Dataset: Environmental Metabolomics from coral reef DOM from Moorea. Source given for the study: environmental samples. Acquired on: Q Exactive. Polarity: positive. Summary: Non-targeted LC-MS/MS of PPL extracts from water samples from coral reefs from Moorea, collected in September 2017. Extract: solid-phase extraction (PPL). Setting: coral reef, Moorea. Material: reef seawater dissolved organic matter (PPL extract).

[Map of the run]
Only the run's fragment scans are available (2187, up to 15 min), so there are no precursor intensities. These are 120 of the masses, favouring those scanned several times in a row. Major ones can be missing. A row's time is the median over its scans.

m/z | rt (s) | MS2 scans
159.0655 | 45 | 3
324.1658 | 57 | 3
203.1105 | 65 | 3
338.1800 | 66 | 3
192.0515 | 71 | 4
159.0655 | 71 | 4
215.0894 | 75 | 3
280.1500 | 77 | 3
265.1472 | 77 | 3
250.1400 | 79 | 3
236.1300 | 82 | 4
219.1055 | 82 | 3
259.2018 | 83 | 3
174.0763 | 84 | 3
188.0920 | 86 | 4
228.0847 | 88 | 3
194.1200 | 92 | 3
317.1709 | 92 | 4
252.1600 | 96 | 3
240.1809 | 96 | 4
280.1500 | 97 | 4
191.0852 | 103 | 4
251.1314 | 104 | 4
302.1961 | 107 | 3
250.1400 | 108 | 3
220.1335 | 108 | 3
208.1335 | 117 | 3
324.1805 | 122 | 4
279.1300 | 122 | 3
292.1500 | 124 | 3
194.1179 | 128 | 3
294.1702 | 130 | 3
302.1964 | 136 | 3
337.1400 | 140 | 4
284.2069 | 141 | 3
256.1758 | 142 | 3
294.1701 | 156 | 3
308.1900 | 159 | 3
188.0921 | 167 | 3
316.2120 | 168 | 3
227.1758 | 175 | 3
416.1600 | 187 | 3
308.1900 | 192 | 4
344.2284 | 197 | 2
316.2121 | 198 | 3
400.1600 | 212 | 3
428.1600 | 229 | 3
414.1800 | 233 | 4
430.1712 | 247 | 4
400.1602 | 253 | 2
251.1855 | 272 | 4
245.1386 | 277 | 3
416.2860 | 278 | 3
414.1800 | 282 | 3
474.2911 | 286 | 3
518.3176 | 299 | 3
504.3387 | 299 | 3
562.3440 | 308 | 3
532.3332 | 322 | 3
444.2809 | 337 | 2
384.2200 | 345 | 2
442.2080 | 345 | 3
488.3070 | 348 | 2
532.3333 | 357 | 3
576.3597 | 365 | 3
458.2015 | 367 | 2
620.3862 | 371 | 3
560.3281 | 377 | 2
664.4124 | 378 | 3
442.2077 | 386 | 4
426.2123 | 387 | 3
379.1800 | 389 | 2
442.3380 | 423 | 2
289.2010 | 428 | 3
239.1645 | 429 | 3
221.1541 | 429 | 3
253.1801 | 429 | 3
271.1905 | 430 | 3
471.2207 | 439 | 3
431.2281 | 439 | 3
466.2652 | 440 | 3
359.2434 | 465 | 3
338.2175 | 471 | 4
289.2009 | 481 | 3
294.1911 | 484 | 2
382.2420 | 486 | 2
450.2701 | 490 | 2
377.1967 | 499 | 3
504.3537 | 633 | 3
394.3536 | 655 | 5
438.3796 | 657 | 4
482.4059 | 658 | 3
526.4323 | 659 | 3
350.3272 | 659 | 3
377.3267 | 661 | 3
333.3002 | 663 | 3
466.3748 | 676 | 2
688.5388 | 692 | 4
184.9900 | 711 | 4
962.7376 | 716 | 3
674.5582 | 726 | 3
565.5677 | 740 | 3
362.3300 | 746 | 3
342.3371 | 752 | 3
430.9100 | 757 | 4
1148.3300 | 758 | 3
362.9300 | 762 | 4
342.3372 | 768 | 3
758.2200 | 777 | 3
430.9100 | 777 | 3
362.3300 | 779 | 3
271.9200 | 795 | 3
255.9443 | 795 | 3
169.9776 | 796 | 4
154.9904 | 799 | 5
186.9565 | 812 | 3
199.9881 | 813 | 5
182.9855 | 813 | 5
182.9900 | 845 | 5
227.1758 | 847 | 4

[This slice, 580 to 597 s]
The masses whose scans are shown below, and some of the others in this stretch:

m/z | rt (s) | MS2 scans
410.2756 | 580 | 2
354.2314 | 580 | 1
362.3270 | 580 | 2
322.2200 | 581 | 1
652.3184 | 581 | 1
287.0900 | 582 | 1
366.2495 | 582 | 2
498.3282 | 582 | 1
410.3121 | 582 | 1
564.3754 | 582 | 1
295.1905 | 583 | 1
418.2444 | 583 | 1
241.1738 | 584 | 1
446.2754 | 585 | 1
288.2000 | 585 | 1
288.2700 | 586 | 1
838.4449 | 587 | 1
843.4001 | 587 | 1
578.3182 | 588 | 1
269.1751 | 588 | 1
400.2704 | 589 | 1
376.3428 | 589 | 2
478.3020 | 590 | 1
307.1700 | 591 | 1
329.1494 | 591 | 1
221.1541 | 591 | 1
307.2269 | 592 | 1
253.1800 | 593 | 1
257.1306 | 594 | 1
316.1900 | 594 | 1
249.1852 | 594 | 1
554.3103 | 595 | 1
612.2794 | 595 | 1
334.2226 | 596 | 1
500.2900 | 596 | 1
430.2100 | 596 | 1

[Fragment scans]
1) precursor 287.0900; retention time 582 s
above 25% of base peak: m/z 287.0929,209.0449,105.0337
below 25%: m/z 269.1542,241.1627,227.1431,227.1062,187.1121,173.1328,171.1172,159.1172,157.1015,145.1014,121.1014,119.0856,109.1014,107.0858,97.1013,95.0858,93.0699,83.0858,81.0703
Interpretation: Small ions: 159.1172 C12H15+, 157.1015 C12H13+, 145.1014 C11H13+, 121.1014 C9H13+, 119.0856 C9H11+, 109.1014 C8H13+, 107.0858 C8H11+, 97.1013 C7H13+, 95.0858 C7H11+, 93.0699 C7H9+, 83.0858 C6H11+, 81.0703 C6H9+. Formula: undetermined. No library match.

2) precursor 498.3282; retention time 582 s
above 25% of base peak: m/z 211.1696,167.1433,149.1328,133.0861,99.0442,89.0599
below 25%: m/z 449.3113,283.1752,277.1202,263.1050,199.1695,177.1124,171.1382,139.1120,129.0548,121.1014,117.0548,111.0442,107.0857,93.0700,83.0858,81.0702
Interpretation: C23H48NO10+; most likely C23H44O10 as [M+NH4]+. No structure assigned. This scan alone may not settle the call. Estimated probability 0.92.
Assigned peaks: 283.1752 C12H27O7+; 211.1696 C13H23O2+; 199.1695 C12H23O2+; 177.1124 C8H17O4+; 171.1382 C10H19O2+; 167.1433 C11H19O+; 149.1328 C11H17+; 139.1120 C9H15O+; 133.0861 C6H13O3+; 129.0548 C6H9O3+; 121.1014 C9H13+; 117.0548 C5H9O3+; 111.0442 C6H7O2+; 107.0857 C8H11+; 99.0442 C5H7O2+; 93.0700 C7H9+; 89.0599 C4H9O2+; 83.0858 C6H11+; 81.0702 C6H9+

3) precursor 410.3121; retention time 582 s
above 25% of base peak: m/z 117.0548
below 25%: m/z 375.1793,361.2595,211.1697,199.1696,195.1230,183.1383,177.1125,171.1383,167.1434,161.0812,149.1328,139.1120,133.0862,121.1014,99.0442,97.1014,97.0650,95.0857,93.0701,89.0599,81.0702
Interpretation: Ion formula probably C20H44NO7+. Estimated probability 0.53.
Assigned peaks: 361.2595 C19H37O6+; 211.1697 C13H23O2+; 199.1696 C12H23O2+; 195.1230 C8H19O5+; 183.1383 C11H19O2+; 177.1125 C8H17O4+; 171.1383 C10H19O2+; 167.1434 C11H19O+; 161.0812 C7H13O4+; 149.1328 C11H17+; 139.1120 C9H15O+; 133.0862 C6H13O3+; 121.1014 C9H13+; 117.0548 C5H9O3+; 99.0442 C5H7O2+; 93.0701 C7H9+; 89.0599 C4H9O2+; 81.0702 C6H9+

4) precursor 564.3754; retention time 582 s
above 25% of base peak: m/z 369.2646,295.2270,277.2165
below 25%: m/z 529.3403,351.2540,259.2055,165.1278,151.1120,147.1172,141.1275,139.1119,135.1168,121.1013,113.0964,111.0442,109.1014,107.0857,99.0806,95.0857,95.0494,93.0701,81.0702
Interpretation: C28H54NO10+; most likely C28H50O10 as [M+NH4]+. No structure assigned. Estimated probability 0.87.
Assigned peaks: 369.2646 C21H37O5+; 295.2270 C18H31O3+; 277.2165 C18H29O2+; 259.2055 C18H27O+; 165.1278 C11H17O+; 151.1120 C10H15O+; 147.1172 C11H15+; 141.1275 C9H17O+; 139.1119 C9H15O+; 135.1168 C10H15+; 121.1013 C9H13+; 113.0964 C7H13O+; 111.0442 C6H7O2+; 109.1014 C8H13+; 107.0857 C8H11+; 99.0806 C6H11O+; 95.0857 C7H11+; 95.0494 C6H7O+; 93.0701 C7H9+; 81.0702 C6H9+

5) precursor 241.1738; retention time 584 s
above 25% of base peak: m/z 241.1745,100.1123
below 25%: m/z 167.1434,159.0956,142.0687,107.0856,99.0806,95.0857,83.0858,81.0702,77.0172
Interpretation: Tentatively N,N'-Dicyclohexylthiourea, S=C(NC1CCCCC1)NC1CCCCC1 or a related isomer (C13H24N2S, [M+H]+). Estimated probability 0.60. Likely class: Thioureas.
Structure candidates for C13H24N2S [M+H]+, most likely first: N,N'-Dicyclohexylthiourea, S=C(NC1CCCCC1)NC1CCCCC1 (41%); other (59%)
Assigned peaks: 241.1745 C13H25N2S+ precursor; 159.0956 C7H15N2S+ loss of C6H10; 142.0687 C7H12NS+ loss of C6H13N; 100.1123 C6H14N+; 83.0858 C6H11+

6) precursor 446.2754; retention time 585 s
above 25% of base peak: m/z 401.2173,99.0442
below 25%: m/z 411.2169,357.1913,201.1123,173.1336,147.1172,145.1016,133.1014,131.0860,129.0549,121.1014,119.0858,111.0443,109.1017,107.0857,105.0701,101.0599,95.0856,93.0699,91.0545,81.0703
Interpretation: C22H40NO8+; most likely C22H36O8 as [M+NH4]+. No structure assigned. Estimated probability 0.82.
Assigned peaks: 401.2173 C20H33O8+ loss of C2H7N; 357.1913 C18H29O7+ loss of C4H11NO; 201.1123 C10H17O4+; 173.1336 C13H17+; 147.1172 C11H15+; 145.1016 C11H13+; 133.1014 C10H13+; 131.0860 C10H11+; 129.0549 C6H9O3+; 121.1014 C9H13+; 119.0858 C9H11+; 111.0443 C6H7O2+; 109.1017 C8H13+; 107.0857 C8H11+; 105.0701 C8H9+; 101.0599 C5H9O2+; 99.0442 C5H7O2+; 95.0856 C7H11+; 93.0699 C7H9+; 91.0545 C7H7+; 81.0703 C6H9+

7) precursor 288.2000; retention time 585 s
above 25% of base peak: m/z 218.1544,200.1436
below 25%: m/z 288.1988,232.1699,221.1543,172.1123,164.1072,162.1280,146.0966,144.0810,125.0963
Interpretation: Small ions: 125.0963 C8H13O+. Formula: undetermined. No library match.

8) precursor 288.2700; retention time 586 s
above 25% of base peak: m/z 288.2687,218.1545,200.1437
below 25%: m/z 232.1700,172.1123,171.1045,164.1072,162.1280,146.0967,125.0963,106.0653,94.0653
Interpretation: Small ions: 162.1280 C11H16N+, 146.0967 C10H12N+, 106.0653 C7H8N+. Formula: undetermined. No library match.

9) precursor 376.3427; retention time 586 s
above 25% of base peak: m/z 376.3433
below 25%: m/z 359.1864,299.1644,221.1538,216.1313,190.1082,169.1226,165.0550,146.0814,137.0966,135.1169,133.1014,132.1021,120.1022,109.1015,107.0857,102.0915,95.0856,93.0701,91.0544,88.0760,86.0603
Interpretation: The ion is C21H46NO4+. Estimated probability 0.97.
Assigned peaks: 376.3433 C21H46NO4+ precursor; 169.1226 C10H17O2+; 146.0814 C6H12NO3+; 137.0966 C9H13O+; 135.1169 C10H15+; 133.1014 C10H13+; 132.1021 C6H14NO2+; 120.1022 C5H14NO2+; 109.1015 C8H13+; 107.0857 C8H11+; 102.0915 C5H12NO+; 95.0856 C7H11+; 93.0701 C7H9+; 91.0544 C7H7+; 88.0760 C4H10NO+; 86.0603 C4H8NO+

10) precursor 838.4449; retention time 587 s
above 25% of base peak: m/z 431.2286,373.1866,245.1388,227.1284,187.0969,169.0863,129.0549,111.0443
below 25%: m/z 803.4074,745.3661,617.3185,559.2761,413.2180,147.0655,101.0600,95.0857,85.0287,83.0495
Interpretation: C39H68NO18+; most likely C39H64O18 as [M+NH4]+. No structure assigned. Estimated probability 0.82.
Assigned peaks: 803.4074 C39H63O17+ loss of H2O + NH3; 745.3661 C36H57O16+; 617.3185 C30H49O13+; 559.2761 C27H43O12+; 431.2286 C21H35O9+; 373.1866 C18H29O8+; 245.1388 C12H21O5+; 227.1284 C12H19O4+; 187.0969 C9H15O4+; 169.0863 C9H13O3+; 147.0655 C6H11O4+; 129.0549 C6H9O3+; 111.0443 C6H7O2+; 101.0600 C5H9O2+; 83.0495 C5H7O+

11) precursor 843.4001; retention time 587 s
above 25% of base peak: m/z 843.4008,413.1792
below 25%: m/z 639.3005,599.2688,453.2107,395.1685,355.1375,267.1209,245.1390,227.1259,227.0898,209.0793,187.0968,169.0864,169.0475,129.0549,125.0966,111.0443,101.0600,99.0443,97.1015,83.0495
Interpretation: Comes out with scan 10, and together they fit one molecule, C39H64O18, as [M+NH4]+ there and [M+Na]+ here. That would make the ion C39H64NaO18+.
Assigned peaks: 843.4008 C39H64NaO18+ precursor; 453.2107 C21H34NaO9+; 413.1792 C18H30NaO9+; 395.1685 C18H28NaO8+; 355.1375 C15H24NaO8+; 267.1209 C12H20NaO5+; 245.1390 C12H21O5+; 227.1259 C10H20NaO4+; 227.0898 C9H16NaO5+; 209.0793 C9H14NaO4+; 187.0968 C9H15O4+; 169.0864 C9H13O3+; 169.0475 C6H10NaO4+; 129.0549 C6H9O3+; 125.0966 C8H13O+; 111.0443 C6H7O2+; 101.0600 C5H9O2+; 99.0443 C5H7O2+; 97.1015 C7H13+; 83.0495 C5H7O+

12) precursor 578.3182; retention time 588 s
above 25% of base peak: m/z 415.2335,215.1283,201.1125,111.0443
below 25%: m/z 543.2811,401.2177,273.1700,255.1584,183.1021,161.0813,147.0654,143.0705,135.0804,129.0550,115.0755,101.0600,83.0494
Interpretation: C27H48NO12+; most likely C27H44O12 as [M+NH4]+. No structure assigned. Estimated probability 0.94. Likely class: Carboxylic acids and derivatives.
Structure candidates for C27H44O12 [M+NH4]+, most likely first: COC(=O)CCCCC(=O)OCCCCOC(=O)CCCCC(=O)OCCCCOC(=O)CCCCC(=O)O (in silico) (15%); other (85%)
Assigned peaks: 415.2335 C21H35O8+; 401.2177 C20H33O8+; 215.1283 C11H19O4+; 201.1125 C10H17O4+; 183.1021 C10H15O3+; 161.0813 C7H13O4+; 147.0654 C6H11O4+; 143.0705 C7H11O3+; 129.0550 C6H9O3+; 115.0755 C6H11O2+; 111.0443 C6H7O2+; 101.0600 C5H9O2+; 83.0494 C5H7O+

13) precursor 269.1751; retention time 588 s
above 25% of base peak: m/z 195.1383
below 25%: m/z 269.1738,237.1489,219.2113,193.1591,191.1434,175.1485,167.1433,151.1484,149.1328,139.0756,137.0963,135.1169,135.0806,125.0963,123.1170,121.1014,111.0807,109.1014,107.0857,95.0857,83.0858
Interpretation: C15H25O4+; most likely C15H24O4 as [M+H]+. No structure assigned. Estimated probability 0.91.
Assigned peaks: 269.1738 C15H25O4+ precursor; 237.1489 C14H21O3+ loss of CH4O; 195.1383 C12H19O2+ loss of C3H6O2; 193.1591 C13H21O+ loss of C2H4O3; 191.1434 C13H19O+ loss of C2H6O3; 175.1485 C13H19+ loss of C2H6O4; 167.1433 C11H19O+; 151.1484 C11H19+; 149.1328 C11H17+; 139.0756 C8H11O2+; 137.0963 C9H13O+; 135.1169 C10H15+; 135.0806 C9H11O+; 125.0963 C8H13O+; 109.1014 C8H13+; 107.0857 C8H11+; 95.0857 C7H11+

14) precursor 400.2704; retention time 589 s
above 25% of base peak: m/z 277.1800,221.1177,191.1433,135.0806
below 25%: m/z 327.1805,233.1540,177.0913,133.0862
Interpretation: C21H38NO6+; most likely C21H34O6 as [M+NH4]+. No structure assigned. Estimated probability 0.97.
Structure candidates for C21H34O6 [M+NH4]+, most likely first: Cc1c(CCC(=O)OCCOCCOCCO)cc(C(C)(C)C)c(O)c1C (in silico) (10%); other (90%)
Assigned peaks: 327.1805 C17H27O6+ loss of C4H11N; 191.1433 C13H19O+; 177.0913 C11H13O2+; 135.0806 C9H11O+

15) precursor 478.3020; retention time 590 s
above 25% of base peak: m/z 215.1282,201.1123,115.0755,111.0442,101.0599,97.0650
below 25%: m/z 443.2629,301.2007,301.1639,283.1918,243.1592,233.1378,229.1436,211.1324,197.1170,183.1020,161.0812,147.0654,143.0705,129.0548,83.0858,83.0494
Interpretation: C23H44NO9+; most likely C23H40O9 as [M+NH4]+. No structure assigned. Estimated probability 1.00.
Assigned peaks: 301.2007 C16H29O5+; 243.1592 C13H23O4+; 233.1378 C11H21O5+; 229.1436 C12H21O4+; 215.1282 C11H19O4+; 211.1324 C12H19O3+; 201.1123 C10H17O4+; 197.1170 C11H17O3+; 183.1020 C10H15O3+; 161.0812 C7H13O4+; 147.0654 C6H11O4+; 143.0705 C7H11O3+; 129.0548 C6H9O3+; 115.0755 C6H11O2+; 111.0442 C6H7O2+; 101.0599 C5H9O2+; 97.0650 C6H9O+; 83.0858 C6H11+; 83.0494 C5H7O+

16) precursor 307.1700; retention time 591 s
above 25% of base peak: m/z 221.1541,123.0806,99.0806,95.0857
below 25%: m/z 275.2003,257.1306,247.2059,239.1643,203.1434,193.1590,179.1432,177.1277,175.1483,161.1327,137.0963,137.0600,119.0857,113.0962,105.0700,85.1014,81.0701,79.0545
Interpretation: Ranked ion formulas (unconfirmed): C21H23O2+ 0.56. If C21H23O2+: assigned product ions: 203.1434 C14H19O+, 177.1277 C12H17O+, 175.1483 C13H19+, 161.1327 C12H17+, 137.0963 C9H13O+, 137.0600 C8H9O2+, 123.0806 C8H11O+, 119.0857 C9H11+, 113.0962 C7H13O+, 105.0700 C8H9+, 99.0806 C6H11O+, 95.0857 C7H11+, 85.1014 C6H13+, 81.0701 C6H9+, 79.0545 C6H7+. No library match.

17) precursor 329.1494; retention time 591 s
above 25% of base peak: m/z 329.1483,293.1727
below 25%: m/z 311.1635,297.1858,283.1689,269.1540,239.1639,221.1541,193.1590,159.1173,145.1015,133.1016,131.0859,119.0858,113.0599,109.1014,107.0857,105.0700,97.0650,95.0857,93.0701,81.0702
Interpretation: Precursor loses HCl to 293.1727. Small ions: 95.0857 C7H11+. Formula: undetermined. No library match.

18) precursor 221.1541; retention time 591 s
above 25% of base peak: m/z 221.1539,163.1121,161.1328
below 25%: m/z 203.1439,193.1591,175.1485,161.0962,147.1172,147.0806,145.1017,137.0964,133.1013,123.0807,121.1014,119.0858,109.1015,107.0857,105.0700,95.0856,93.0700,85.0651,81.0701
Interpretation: The ion is C14H21O2+. Estimated probability 1.00.
Assigned peaks: 221.1539 C14H21O2+ precursor; 203.1439 C14H19O+ loss of H2O; 193.1591 C13H21O+ loss of CO; 175.1485 C13H19+ loss of CH2O2; 163.1121 C11H15O+ loss of C3H6O; 161.1328 C12H17+ loss of C2H4O2; 161.0962 C11H13O+ loss of C3H8O; 147.1172 C11H15+ loss of C3H6O2; 147.0806 C10H11O+ loss of C4H10O; 145.1017 C11H13+ loss of C3H8O2; 137.0964 C9H13O+ loss of C5H8O; 133.1013 C10H13+ loss of C4H8O2; 123.0807 C8H11O+ loss of C6H10O; 121.1014 C9H13+; 119.0858 C9H11+; 109.1015 C8H13+; 107.0857 C8H11+; 105.0700 C8H9+; 95.0856 C7H11+; 93.0700 C7H9+; 85.0651 C5H9O+; 81.0701 C6H9+

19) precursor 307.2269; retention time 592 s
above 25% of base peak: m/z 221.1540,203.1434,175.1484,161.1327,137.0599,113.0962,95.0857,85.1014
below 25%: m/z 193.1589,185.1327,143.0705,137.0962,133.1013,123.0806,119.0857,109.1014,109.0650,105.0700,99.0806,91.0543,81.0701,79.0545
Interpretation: Ion formula probably C19H31O3+. Estimated probability 0.80.
Assigned peaks: 221.1540 C14H21O2+ loss of C5H10O; 203.1434 C14H19O+; 193.1589 C13H21O+; 175.1484 C13H19+; 161.1327 C12H17+; 143.0705 C7H11O3+; 137.0962 C9H13O+; 137.0599 C8H9O2+; 133.1013 C10H13+; 123.0806 C8H11O+; 119.0857 C9H11+; 113.0962 C7H13O+; 109.1014 C8H13+; 109.0650 C7H9O+; 105.0700 C8H9+; 99.0806 C6H11O+; 95.0857 C7H11+; 91.0543 C7H7+; 85.1014 C6H13+; 81.0701 C6H9+; 79.0545 C6H7+

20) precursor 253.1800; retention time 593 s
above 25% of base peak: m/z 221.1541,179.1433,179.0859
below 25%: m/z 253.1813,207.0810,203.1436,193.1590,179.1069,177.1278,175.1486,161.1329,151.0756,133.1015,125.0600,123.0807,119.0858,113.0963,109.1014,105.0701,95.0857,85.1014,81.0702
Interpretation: C15H25O3+; most likely C15H24O3 as [M+H]+. No structure assigned. Estimated probability 0.70. Likely class: Fatty Acyls.
Assigned peaks: 253.1813 C15H25O3+ precursor; 221.1541 C14H21O2+ loss of CH4O; 203.1436 C14H19O+; 193.1590 C13H21O+ loss of C2H4O2; 179.1433 C12H19O+ loss of C3H6O2; 179.1069 C11H15O2+ loss of C4H10O; 177.1278 C12H17O+ loss of C3H8O2; 175.1486 C13H19+ loss of C2H6O3; 161.1329 C12H17+ loss of C3H8O3; 151.0756 C9H11O2+; 133.1015 C10H13+; 125.0600 C7H9O2+; 123.0807 C8H11O+; 119.0858 C9H11+; 113.0963 C7H13O+; 109.1014 C8H13+; 105.0701 C8H9+; 95.0857 C7H11+; 85.1014 C6H13+; 81.0702 C6H9+

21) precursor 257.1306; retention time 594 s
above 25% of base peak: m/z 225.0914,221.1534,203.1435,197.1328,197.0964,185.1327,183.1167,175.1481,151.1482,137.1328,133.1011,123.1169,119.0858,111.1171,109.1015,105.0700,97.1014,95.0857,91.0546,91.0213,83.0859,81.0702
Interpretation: Ion formula probably C15H22KO+. This ion alone may not settle the call. Estimated probability 0.67.
Assigned peaks: 203.1435 C14H19O+ loss of CH3K; 185.1327 C14H17+; 175.1481 C13H19+ loss of C2H3KO; 151.1482 C11H19+; 137.1328 C10H17+; 133.1011 C10H13+; 123.1169 C9H15+; 119.0858 C9H11+; 111.1171 C8H15+; 109.1015 C8H13+; 105.0700 C8H9+; 97.1014 C7H13+; 95.0857 C7H11+; 91.0546 C7H7+; 83.0859 C6H11+; 81.0702 C6H9+

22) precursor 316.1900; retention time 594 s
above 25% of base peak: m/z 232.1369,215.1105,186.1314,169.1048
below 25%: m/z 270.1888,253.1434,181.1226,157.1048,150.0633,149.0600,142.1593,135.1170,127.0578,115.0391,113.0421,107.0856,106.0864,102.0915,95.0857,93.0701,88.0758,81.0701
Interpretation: Small ions: 135.1170 C10H15+, 115.0391 C5H7O3+, 102.0915 C5H12NO+. Formula: undetermined. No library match.

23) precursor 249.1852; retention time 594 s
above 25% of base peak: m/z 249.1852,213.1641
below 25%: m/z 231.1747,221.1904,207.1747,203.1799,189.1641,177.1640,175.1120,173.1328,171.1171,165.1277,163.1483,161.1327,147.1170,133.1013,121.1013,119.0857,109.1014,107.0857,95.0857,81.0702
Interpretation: The ion is C16H25O2+. Estimated probability 1.00.
Assigned peaks: 249.1852 C16H25O2+ precursor; 231.1747 C16H23O+ loss of H2O; 221.1904 C15H25O+ loss of CO; 213.1641 C16H21+ loss of 2 H2O; 207.1747 C14H23O+ loss of C2H2O; 203.1799 C15H23+ loss of CH2O2; 189.1641 C14H21+ loss of C2H4O2; 177.1640 C13H21+ loss of C3H4O2; 175.1120 C12H15O+ loss of C4H10O; 173.1328 C13H17+ loss of C3H8O2; 171.1171 C13H15+; 165.1277 C11H17O+ loss of C5H8O; 163.1483 C12H19+ loss of C4H6O2; 161.1327 C12H17+ loss of C4H8O2; 147.1170 C11H15+; 133.1013 C10H13+; 121.1013 C9H13+; 119.0857 C9H11+; 109.1014 C8H13+; 107.0857 C8H11+; 95.0857 C7H11+; 81.0702 C6H9+

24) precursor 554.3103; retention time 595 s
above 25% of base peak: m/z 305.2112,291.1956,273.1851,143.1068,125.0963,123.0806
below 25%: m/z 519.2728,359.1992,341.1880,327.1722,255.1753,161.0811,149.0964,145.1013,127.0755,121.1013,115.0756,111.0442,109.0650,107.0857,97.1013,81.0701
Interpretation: Ion formula probably C26H49ClNO9+. Estimated probability 0.64.
Assigned peaks: 519.2728 C26H44ClO8+ loss of H2O + NH3; 359.1992 C19H32ClO4+; 291.1956 C18H27O3+; 273.1851 C18H25O2+; 255.1753 C18H23O+; 161.0811 C7H13O4+; 149.0964 C10H13O+; 145.1013 C11H13+; 143.1068 C8H15O2+; 127.0755 C7H11O2+; 125.0963 C8H13O+; 123.0806 C8H11O+; 121.1013 C9H13+; 115.0756 C6H11O2+; 111.0442 C6H7O2+; 109.0650 C7H9O+; 107.0857 C8H11+; 97.1013 C7H13+; 81.0701 C6H9+

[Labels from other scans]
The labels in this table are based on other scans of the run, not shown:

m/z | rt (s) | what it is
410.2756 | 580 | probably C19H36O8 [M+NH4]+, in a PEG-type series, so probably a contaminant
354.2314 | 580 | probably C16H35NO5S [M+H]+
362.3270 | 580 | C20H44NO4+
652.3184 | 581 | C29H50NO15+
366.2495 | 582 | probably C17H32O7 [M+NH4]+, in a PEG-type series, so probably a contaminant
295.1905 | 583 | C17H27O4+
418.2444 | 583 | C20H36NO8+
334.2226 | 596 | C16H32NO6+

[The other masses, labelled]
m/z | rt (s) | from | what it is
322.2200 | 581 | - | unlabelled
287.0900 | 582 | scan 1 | unlabelled
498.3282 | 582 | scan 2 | probably C23H44O10 [M+NH4]+, in a PEG-type series, so probably a contaminant
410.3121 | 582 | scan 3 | tentatively C20H44NO7+
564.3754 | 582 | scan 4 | probably C28H50O10 [M+NH4]+
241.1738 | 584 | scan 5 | tentatively N,N'-Dicyclohexylthiourea or an isomer, C13H24N2S [M+H]+, usually a lab contaminant
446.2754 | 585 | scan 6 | probably C22H36O8 [M+NH4]+
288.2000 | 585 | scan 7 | unlabelled
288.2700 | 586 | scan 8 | unlabelled
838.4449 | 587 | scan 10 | probably C39H64O18 [M+NH4]+
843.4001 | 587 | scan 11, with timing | probably [M+Na]+ of the molecule that gives 838.4449 (C39H64O18)
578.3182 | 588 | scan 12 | probably C27H44O12 [M+NH4]+
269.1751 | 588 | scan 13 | probably C15H24O4 [M+H]+
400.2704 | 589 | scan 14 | probably C21H34O6 [M+NH4]+
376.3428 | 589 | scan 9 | C21H46NO4+
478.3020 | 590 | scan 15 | probably C23H40O9 [M+NH4]+
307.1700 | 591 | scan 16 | unlabelled
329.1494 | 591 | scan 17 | unlabelled
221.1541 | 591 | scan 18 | C14H21O2+
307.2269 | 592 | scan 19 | tentatively C19H31O3+
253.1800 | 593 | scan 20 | probably C15H24O3 [M+H]+
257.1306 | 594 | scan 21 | tentatively C15H22KO+
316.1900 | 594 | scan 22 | unlabelled
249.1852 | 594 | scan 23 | C16H25O2+
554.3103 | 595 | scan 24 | tentatively C26H49ClNO9+
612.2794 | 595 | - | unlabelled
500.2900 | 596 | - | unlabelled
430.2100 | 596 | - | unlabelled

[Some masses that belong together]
- At 587 s, 2 masses probably come from one molecule, C39H64O18: 838.4449 [M+NH4]+ and 843.4001 [M+Na]+.